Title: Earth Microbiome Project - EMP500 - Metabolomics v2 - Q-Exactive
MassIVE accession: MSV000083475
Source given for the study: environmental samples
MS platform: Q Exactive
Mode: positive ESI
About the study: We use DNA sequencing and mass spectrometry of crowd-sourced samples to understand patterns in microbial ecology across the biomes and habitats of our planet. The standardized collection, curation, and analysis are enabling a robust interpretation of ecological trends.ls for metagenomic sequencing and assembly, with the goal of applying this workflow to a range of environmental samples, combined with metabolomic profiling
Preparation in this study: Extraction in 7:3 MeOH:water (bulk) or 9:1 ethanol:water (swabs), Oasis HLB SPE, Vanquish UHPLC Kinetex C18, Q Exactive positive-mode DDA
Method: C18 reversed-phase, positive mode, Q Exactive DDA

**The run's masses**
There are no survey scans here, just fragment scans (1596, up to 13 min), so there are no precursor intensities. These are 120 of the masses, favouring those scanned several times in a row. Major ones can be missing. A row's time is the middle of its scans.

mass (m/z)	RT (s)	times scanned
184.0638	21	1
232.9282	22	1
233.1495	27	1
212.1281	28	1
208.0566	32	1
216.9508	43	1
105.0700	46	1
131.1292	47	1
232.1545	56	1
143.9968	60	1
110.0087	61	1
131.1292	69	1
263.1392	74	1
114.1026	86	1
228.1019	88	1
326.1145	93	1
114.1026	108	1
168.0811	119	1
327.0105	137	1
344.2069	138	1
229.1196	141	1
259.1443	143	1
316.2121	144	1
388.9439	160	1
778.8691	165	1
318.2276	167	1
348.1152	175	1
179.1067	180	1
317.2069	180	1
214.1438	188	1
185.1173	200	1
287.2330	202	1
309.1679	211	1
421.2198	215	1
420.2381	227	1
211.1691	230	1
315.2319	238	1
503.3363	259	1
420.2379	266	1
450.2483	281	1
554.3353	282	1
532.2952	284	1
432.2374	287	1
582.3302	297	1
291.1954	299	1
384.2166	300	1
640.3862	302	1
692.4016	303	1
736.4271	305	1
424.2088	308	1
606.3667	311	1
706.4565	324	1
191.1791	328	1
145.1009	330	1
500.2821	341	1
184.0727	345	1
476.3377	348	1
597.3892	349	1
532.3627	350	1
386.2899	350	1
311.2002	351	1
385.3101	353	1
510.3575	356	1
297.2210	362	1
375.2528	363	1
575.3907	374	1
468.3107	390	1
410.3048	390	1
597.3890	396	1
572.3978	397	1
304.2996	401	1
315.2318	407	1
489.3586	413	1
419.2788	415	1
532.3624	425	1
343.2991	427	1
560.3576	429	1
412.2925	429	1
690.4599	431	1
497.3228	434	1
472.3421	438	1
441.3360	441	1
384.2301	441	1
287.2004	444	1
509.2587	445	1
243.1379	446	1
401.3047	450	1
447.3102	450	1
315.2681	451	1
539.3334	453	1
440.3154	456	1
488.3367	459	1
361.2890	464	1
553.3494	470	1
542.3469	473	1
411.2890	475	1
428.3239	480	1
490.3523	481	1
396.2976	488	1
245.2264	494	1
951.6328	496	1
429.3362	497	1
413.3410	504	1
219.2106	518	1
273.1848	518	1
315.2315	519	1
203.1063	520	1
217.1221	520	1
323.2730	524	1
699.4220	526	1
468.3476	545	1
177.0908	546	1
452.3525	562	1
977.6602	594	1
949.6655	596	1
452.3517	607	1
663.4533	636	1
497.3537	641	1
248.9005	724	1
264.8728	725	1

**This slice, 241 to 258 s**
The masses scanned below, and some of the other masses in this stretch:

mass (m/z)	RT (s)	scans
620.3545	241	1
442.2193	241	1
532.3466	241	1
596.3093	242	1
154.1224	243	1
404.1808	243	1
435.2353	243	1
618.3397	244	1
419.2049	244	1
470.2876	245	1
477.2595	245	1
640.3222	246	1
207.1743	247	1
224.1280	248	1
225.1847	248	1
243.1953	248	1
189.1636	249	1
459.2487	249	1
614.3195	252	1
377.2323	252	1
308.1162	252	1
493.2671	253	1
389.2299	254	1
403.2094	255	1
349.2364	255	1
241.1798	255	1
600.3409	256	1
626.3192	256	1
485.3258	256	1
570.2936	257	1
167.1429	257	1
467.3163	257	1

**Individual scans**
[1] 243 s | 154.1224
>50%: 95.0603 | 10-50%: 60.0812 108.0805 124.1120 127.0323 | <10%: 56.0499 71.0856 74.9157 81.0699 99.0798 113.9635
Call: Ion C9H16NO+, likely [M+H]+ of C9H15NO; structure open.

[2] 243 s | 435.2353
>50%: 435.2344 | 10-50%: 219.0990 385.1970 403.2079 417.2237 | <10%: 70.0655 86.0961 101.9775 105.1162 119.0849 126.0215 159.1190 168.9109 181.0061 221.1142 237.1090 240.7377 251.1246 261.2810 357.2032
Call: Ion C22H36NaO7+, likely [M+Na]+ of C22H36O7; structure open.
Fragment ions: 119.0849: C9H11+ | 219.0990: C11H16NaO3+ | 221.1142: C11H18NaO3+ | 237.1090: C11H18NaO4+ | 251.1246: C12H20NaO4+ | 357.2032: C20H30NaO4+ (C2H6O3 lost) | 403.2079: C21H32NaO6+ (CH4O lost) | 417.2237: C22H34NaO6+ (H2O lost) | 435.2344: C22H36NaO7+ (precursor)

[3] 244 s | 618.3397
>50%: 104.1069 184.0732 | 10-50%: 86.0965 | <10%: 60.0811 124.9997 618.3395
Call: Ion C30H53NO10P+, likely [M+H]+ of C30H52NO10P; structure open. Class: Glycerophospholipids.
Fragment ions: 86.0965: C5H12N+ | 104.1069: C5H14NO+ | 124.9997: C2H6O4P+ | 184.0732: C5H15NO4P+ | 618.3395: C30H53NO10P+ (precursor)

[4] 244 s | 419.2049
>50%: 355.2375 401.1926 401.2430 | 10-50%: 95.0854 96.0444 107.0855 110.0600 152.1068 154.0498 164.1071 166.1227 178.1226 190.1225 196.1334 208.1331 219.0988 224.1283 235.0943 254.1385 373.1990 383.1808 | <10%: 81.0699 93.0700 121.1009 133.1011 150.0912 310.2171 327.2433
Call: Mass differences fit CH2O2 to 373.1990. By mass alone: 166.1227 C10H16NO+, 164.1071 C10H14NO+, 154.0498 C7H8NO3+, 152.1068 C9H14NO+, 150.0912 C9H12NO+, 110.0600 C6H8NO+, 107.0855 C8H11+, 96.0444 C5H6NO+, 95.0854 C7H11+, 93.0700 C7H9+, 81.0699 C6H9+. No confident formula. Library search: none.

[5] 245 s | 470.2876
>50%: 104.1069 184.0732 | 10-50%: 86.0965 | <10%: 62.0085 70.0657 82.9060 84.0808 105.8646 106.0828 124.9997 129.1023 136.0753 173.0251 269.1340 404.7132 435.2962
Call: Tentatively the lipid LPC 13:0;O (C21H44NO8P, [M+H]+).
Fragment ions: 70.0657: C4H8N+ | 84.0808: C5H10N+ | 86.0965: C5H12N+ | 104.1069: C5H14NO+ | 124.9997: C2H6O4P+ | 136.0753: C8H10NO+ | 184.0732: C5H15NO4P+

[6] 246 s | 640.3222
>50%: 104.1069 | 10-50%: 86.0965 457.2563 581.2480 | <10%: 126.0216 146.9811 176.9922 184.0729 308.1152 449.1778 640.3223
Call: Appears at about the same time as scan 3, and the two masses fit one molecule, C30H52NO10P, as [M+H]+ there and [M+Na]+ here. Likely the lipid PC 22:4;O2 (C30H52NO10P, [M+Na]+).
Fragment ions: 86.0965: C5H12N+ | 104.1069: C5H14NO+ | 146.9811: C2H5NaO4P+ | 581.2480: C27H43NaO10P+ (C3H9N lost) | 640.3223: C30H52NNaO10P+ (precursor)

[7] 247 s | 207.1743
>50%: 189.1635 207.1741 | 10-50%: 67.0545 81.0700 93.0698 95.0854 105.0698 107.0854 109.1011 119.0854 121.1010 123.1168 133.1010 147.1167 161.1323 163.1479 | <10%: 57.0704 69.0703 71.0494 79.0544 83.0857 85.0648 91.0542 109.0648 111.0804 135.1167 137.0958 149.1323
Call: Composition C14H23O+; not identified further.
Fragment ions: 57.0704: C4H9+ | 67.0545: C5H7+ | 69.0703: C5H9+ | 71.0494: C4H7O+ | 79.0544: C6H7+ | 81.0700: C6H9+ | 83.0857: C6H11+ | 85.0648: C5H9O+ | 91.0542: C7H7+ | 93.0698: C7H9+ | 95.0854: C7H11+ | 105.0698: C8H9+ | 107.0854: C8H11+ | 109.0648: C7H9O+ (C7H14 lost) | 109.1011: C8H13+ (C6H10O lost) | 111.0804: C7H11O+ (C7H12 lost) | 119.0854: C9H11+ (C5H12O lost) | 137.0958: C9H13O+ (C5H10 lost) | 147.1167: C11H15+ (C3H8O lost) | 149.1323: C11H17+ (C3H6O lost) | 161.1323: C12H17+ (C2H6O lost) | 163.1479: C12H19+ (C2H4O lost) | 189.1635: C14H21+ (H2O lost) | 207.1741: C14H23O+ (precursor)

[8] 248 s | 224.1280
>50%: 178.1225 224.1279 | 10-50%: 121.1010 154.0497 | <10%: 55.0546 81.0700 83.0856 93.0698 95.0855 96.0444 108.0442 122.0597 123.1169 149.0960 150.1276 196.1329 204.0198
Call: Composition C12H18NO3+; not identified further.
Fragment ions: 83.0856: C6H11+ | 93.0698: C7H9+ | 108.0442: C6H6NO+ | 149.0960: C10H13O+ (C2H5NO2 lost) | 150.1276: C10H16N+ (C2H2O3 lost) | 154.0497: C7H8NO3+ (C5H10 lost) | 178.1225: C11H16NO+ (CH2O2 lost) | 196.1329: C11H18NO2+ (CO lost) | 224.1279: C12H18NO3+ (precursor)

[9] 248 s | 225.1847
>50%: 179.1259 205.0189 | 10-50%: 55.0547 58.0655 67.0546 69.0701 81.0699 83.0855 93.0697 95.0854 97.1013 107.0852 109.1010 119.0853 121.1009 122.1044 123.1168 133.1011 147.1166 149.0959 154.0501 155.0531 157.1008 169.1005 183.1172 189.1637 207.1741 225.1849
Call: Composition C14H25O2+; not identified further.
Fragment ions: 55.0547: C4H7+ | 67.0546: C5H7+ | 69.0701: C5H9+ | 81.0699: C6H9+ | 83.0855: C6H11+ | 93.0697: C7H9+ | 95.0854: C7H11+ | 97.1013: C7H13+ | 107.0852: C8H11+ | 109.1010: C8H13+ | 119.0853: C9H11+ | 147.1166: C11H15+ | 189.1637: C14H21+ (2 H2O lost) | 207.1741: C14H23O+ (H2O lost) | 225.1849: C14H25O2+ (precursor)

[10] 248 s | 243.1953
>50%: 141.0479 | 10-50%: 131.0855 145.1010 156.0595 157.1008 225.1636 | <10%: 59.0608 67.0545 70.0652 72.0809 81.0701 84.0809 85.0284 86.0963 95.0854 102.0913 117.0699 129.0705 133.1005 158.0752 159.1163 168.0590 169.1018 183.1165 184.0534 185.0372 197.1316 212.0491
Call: Composition C14H27O3+; not identified further. Another ion of the same compound would help confirm this. Some main peaks are unassigned, so the spectrum may be mixed.

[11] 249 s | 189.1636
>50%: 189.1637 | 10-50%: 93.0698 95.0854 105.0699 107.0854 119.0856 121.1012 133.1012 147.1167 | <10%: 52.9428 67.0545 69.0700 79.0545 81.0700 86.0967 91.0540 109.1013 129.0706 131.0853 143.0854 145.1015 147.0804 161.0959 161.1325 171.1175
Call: Mass differences fit C2H4 to 161.1325, C3H6 to 147.1167. By mass alone: 161.1325 C12H17+, 147.1167 C11H15+, 145.1015 C11H13+, 131.0853 C10H11+, 119.0856 C9H11+, 109.1013 C8H13+, 107.0854 C8H11+, 105.0699 C8H9+, 95.0854 C7H11+, 93.0698 C7H9+, 91.0540 C7H7+, 81.0700 C6H9+, 79.0545 C6H7+, 69.0700 C5H9+, 67.0545 C5H7+. Possible markers: 91.0540 (benzyl or tropylium). No confident formula. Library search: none.

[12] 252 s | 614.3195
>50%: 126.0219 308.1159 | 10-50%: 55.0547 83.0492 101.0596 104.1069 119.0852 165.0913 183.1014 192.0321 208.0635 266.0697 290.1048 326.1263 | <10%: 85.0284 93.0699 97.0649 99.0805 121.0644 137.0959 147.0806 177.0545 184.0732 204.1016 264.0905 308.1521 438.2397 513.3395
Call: By mass alone: 165.0913 C10H13O2+, 137.0959 C9H13O+, 119.0852 C9H11+, 104.1069 C5H14NO+, 101.0596 C5H9O2+, 99.0805 C6H11O+, 97.0649 C6H9O+, 85.0284 C4H5O2+, 83.0492 C5H7O+, 55.0547 C4H7+. No confident formula. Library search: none.

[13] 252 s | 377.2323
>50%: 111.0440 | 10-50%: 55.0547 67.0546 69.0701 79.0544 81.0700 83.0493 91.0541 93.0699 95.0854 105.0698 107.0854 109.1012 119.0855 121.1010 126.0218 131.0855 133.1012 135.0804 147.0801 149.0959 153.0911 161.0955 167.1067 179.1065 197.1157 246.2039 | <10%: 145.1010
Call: Composition C22H33O5+; not identified further.
Fragment ions: 55.0547: C4H7+ | 67.0546: C5H7+ | 69.0701: C5H9+ | 79.0544: C6H7+ | 81.0700: C6H9+ | 83.0493: C5H7O+ | 91.0541: C7H7+ | 93.0699: C7H9+ | 95.0854: C7H11+ | 105.0698: C8H9+ | 107.0854: C8H11+ | 109.1012: C8H13+ | 111.0440: C6H7O2+ | 119.0855: C9H11+ | 131.0855: C10H11+ | 135.0804: C9H11O+ | 145.1010: C11H13+ | 147.0801: C10H11O+ | 149.0959: C10H13O+ | 153.0911: C9H13O2+ | 161.0955: C11H13O+ | 167.1067: C10H15O2+ | 179.1065: C11H15O2+

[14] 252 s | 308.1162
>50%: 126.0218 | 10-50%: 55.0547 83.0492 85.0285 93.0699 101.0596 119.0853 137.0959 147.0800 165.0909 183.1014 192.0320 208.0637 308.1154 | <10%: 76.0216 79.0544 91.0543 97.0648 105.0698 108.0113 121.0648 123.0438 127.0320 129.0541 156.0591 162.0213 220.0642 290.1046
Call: Best ion formula, uncertain: C12H22NO6S+.
Fragment ions: 55.0547: C4H7+ | 76.0216: C2H6NS+ | 83.0492: C5H7O+ | 85.0285: C4H5O2+ | 91.0543: C7H7+ | 93.0699: C7H9+ | 97.0648: C6H9O+ | 101.0596: C5H9O2+ | 105.0698: C8H9+ | 119.0853: C9H11+ | 121.0648: C8H9O+ | 123.0438: C7H7O2+ | 126.0218: C2H8NO3S+ | 129.0541: C6H9O3+ | 137.0959: C9H13O+ | 147.0800: C10H11O+ | 162.0213: C5H8NO3S+ | 165.0909: C10H13O2+ | 183.1014: C10H15O3+ | 192.0320: C6H10NO4S+ | 208.0637: C7H14NO4S+ | 308.1154: C12H22NO6S+ (precursor)

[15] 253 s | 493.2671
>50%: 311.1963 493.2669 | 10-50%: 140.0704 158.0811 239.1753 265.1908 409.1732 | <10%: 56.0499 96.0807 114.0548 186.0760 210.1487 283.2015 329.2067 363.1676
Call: By mass alone: 158.0811 C7H12NO3+, 140.0704 C7H10NO2+, 96.0807 C6H10N+. No confident formula. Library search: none.

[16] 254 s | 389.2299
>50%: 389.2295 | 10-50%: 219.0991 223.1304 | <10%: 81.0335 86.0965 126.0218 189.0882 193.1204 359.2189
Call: Best ion formula, uncertain: C21H34NaO5+.
Fragment ions: 81.0335: C5H5O+ | 189.0882: C10H14NaO2+ | 193.1204: C10H18NaO2+ | 219.0991: C11H16NaO3+ | 223.1304: C11H20NaO3+ | 389.2295: C21H34NaO5+ (precursor)

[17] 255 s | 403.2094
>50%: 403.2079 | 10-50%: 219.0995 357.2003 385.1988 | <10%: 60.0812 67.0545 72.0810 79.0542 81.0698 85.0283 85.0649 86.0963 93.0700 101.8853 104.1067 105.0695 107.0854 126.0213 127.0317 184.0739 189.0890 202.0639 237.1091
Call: Best ion formula, uncertain: C21H32NaO6+.
Fragment ions: 67.0545: C5H7+ | 79.0542: C6H7+ | 81.0698: C6H9+ | 85.0283: C4H5O2+ | 85.0649: C5H9O+ | 93.0700: C7H9+ | 105.0695: C8H9+ | 107.0854: C8H11+ | 189.0890: C10H14NaO2+ | 219.0995: C11H16NaO3+ | 237.1091: C11H18NaO4+ | 385.1988: C21H30NaO5+ (H2O lost) | 403.2079: C21H32NaO6+ (precursor)

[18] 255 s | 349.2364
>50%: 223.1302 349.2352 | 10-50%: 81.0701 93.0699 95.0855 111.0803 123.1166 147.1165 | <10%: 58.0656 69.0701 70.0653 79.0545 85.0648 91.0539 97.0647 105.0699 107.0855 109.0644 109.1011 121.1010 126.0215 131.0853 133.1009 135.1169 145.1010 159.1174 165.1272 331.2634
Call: Best ion formula, uncertain: C21H33O4+.
Fragment ions: 69.0701: C5H9+ | 79.0545: C6H7+ | 81.0701: C6H9+ | 85.0648: C5H9O+ | 91.0539: C7H7+ | 93.0699: C7H9+ | 95.0855: C7H11+ | 97.0647: C6H9O+ | 105.0699: C8H9+ | 107.0855: C8H11+ | 109.0644: C7H9O+ | 109.1011: C8H13+ | 111.0803: C7H11O+ | 131.0853: C10H11+ | 145.1010: C11H13+ | 147.1165: C11H15+ | 159.1174: C12H15+ | 165.1272: C11H17O+ | 349.2352: C21H33O4+ (precursor)
Structure candidates for C21H32O4 [M+H]+, most likely first: Alfadolone, CC12CC(=O)C3C(CCC4CC(O)CCC43C)C1CCC2C(=O)CO (0.26) | other (0.74)

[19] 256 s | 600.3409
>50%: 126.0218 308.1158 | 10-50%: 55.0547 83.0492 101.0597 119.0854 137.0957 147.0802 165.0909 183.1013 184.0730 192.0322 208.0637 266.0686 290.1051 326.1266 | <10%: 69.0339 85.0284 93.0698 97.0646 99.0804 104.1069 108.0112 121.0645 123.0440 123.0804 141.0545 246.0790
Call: By mass alone: 137.0957 C9H13O+, 121.0645 C8H9O+, 119.0854 C9H11+, 104.1069 C5H14NO+, 101.0597 C5H9O2+, 99.0804 C6H11O+, 93.0698 C7H9+, 83.0492 C5H7O+, 55.0547 C4H7+. Tentative formulas, best first: C27H54NO11S+, score 0.11. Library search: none.

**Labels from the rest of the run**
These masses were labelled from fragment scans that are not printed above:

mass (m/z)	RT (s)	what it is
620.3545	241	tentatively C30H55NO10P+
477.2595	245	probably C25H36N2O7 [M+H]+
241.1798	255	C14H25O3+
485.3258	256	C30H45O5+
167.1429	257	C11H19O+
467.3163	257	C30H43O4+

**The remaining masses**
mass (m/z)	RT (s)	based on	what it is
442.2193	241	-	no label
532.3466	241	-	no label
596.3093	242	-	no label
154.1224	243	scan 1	probably C9H15NO [M+H]+
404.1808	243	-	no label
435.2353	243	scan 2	probably C22H36O7 [M+Na]+
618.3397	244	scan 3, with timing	probably [M+H]+ of the molecule that gives 640.3222 (likely PC 22:4;O2)
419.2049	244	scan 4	no label
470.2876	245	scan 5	tentatively LPC 13:0;O, C21H44NO8P [M+H]+
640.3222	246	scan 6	likely PC 22:4;O2, C30H52NO10P [M+Na]+
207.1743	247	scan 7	C14H23O+
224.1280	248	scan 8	C12H18NO3+
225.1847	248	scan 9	C14H25O2+
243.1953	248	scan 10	probably C14H27O3+ (the spectrum may be mixed)
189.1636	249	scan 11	no label
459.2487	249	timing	probably [M+H-H2O]+ of the molecule that gives 477.2595 (C25H36N2O7)
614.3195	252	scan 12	no label
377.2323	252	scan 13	C22H33O5+
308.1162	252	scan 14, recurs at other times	tentatively C12H22NO6S+ (perhaps background, or a peak's tail)
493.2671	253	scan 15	no label
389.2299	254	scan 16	tentatively C21H34NaO5+
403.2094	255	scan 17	tentatively C21H32NaO6+
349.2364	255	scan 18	tentatively C21H33O4+
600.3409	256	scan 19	no label
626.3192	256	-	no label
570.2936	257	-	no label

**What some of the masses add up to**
- At 245 s, 2 masses probably come from one molecule, C25H36N2O7: 477.2595 [M+H]+ and 459.2487 [M+H-H2O]+.
- At 246 s, 2 masses probably come from one molecule, likely PC 22:4;O2 (C30H52NO10P): 640.3222 [M+Na]+ and 618.3397 [M+H]+.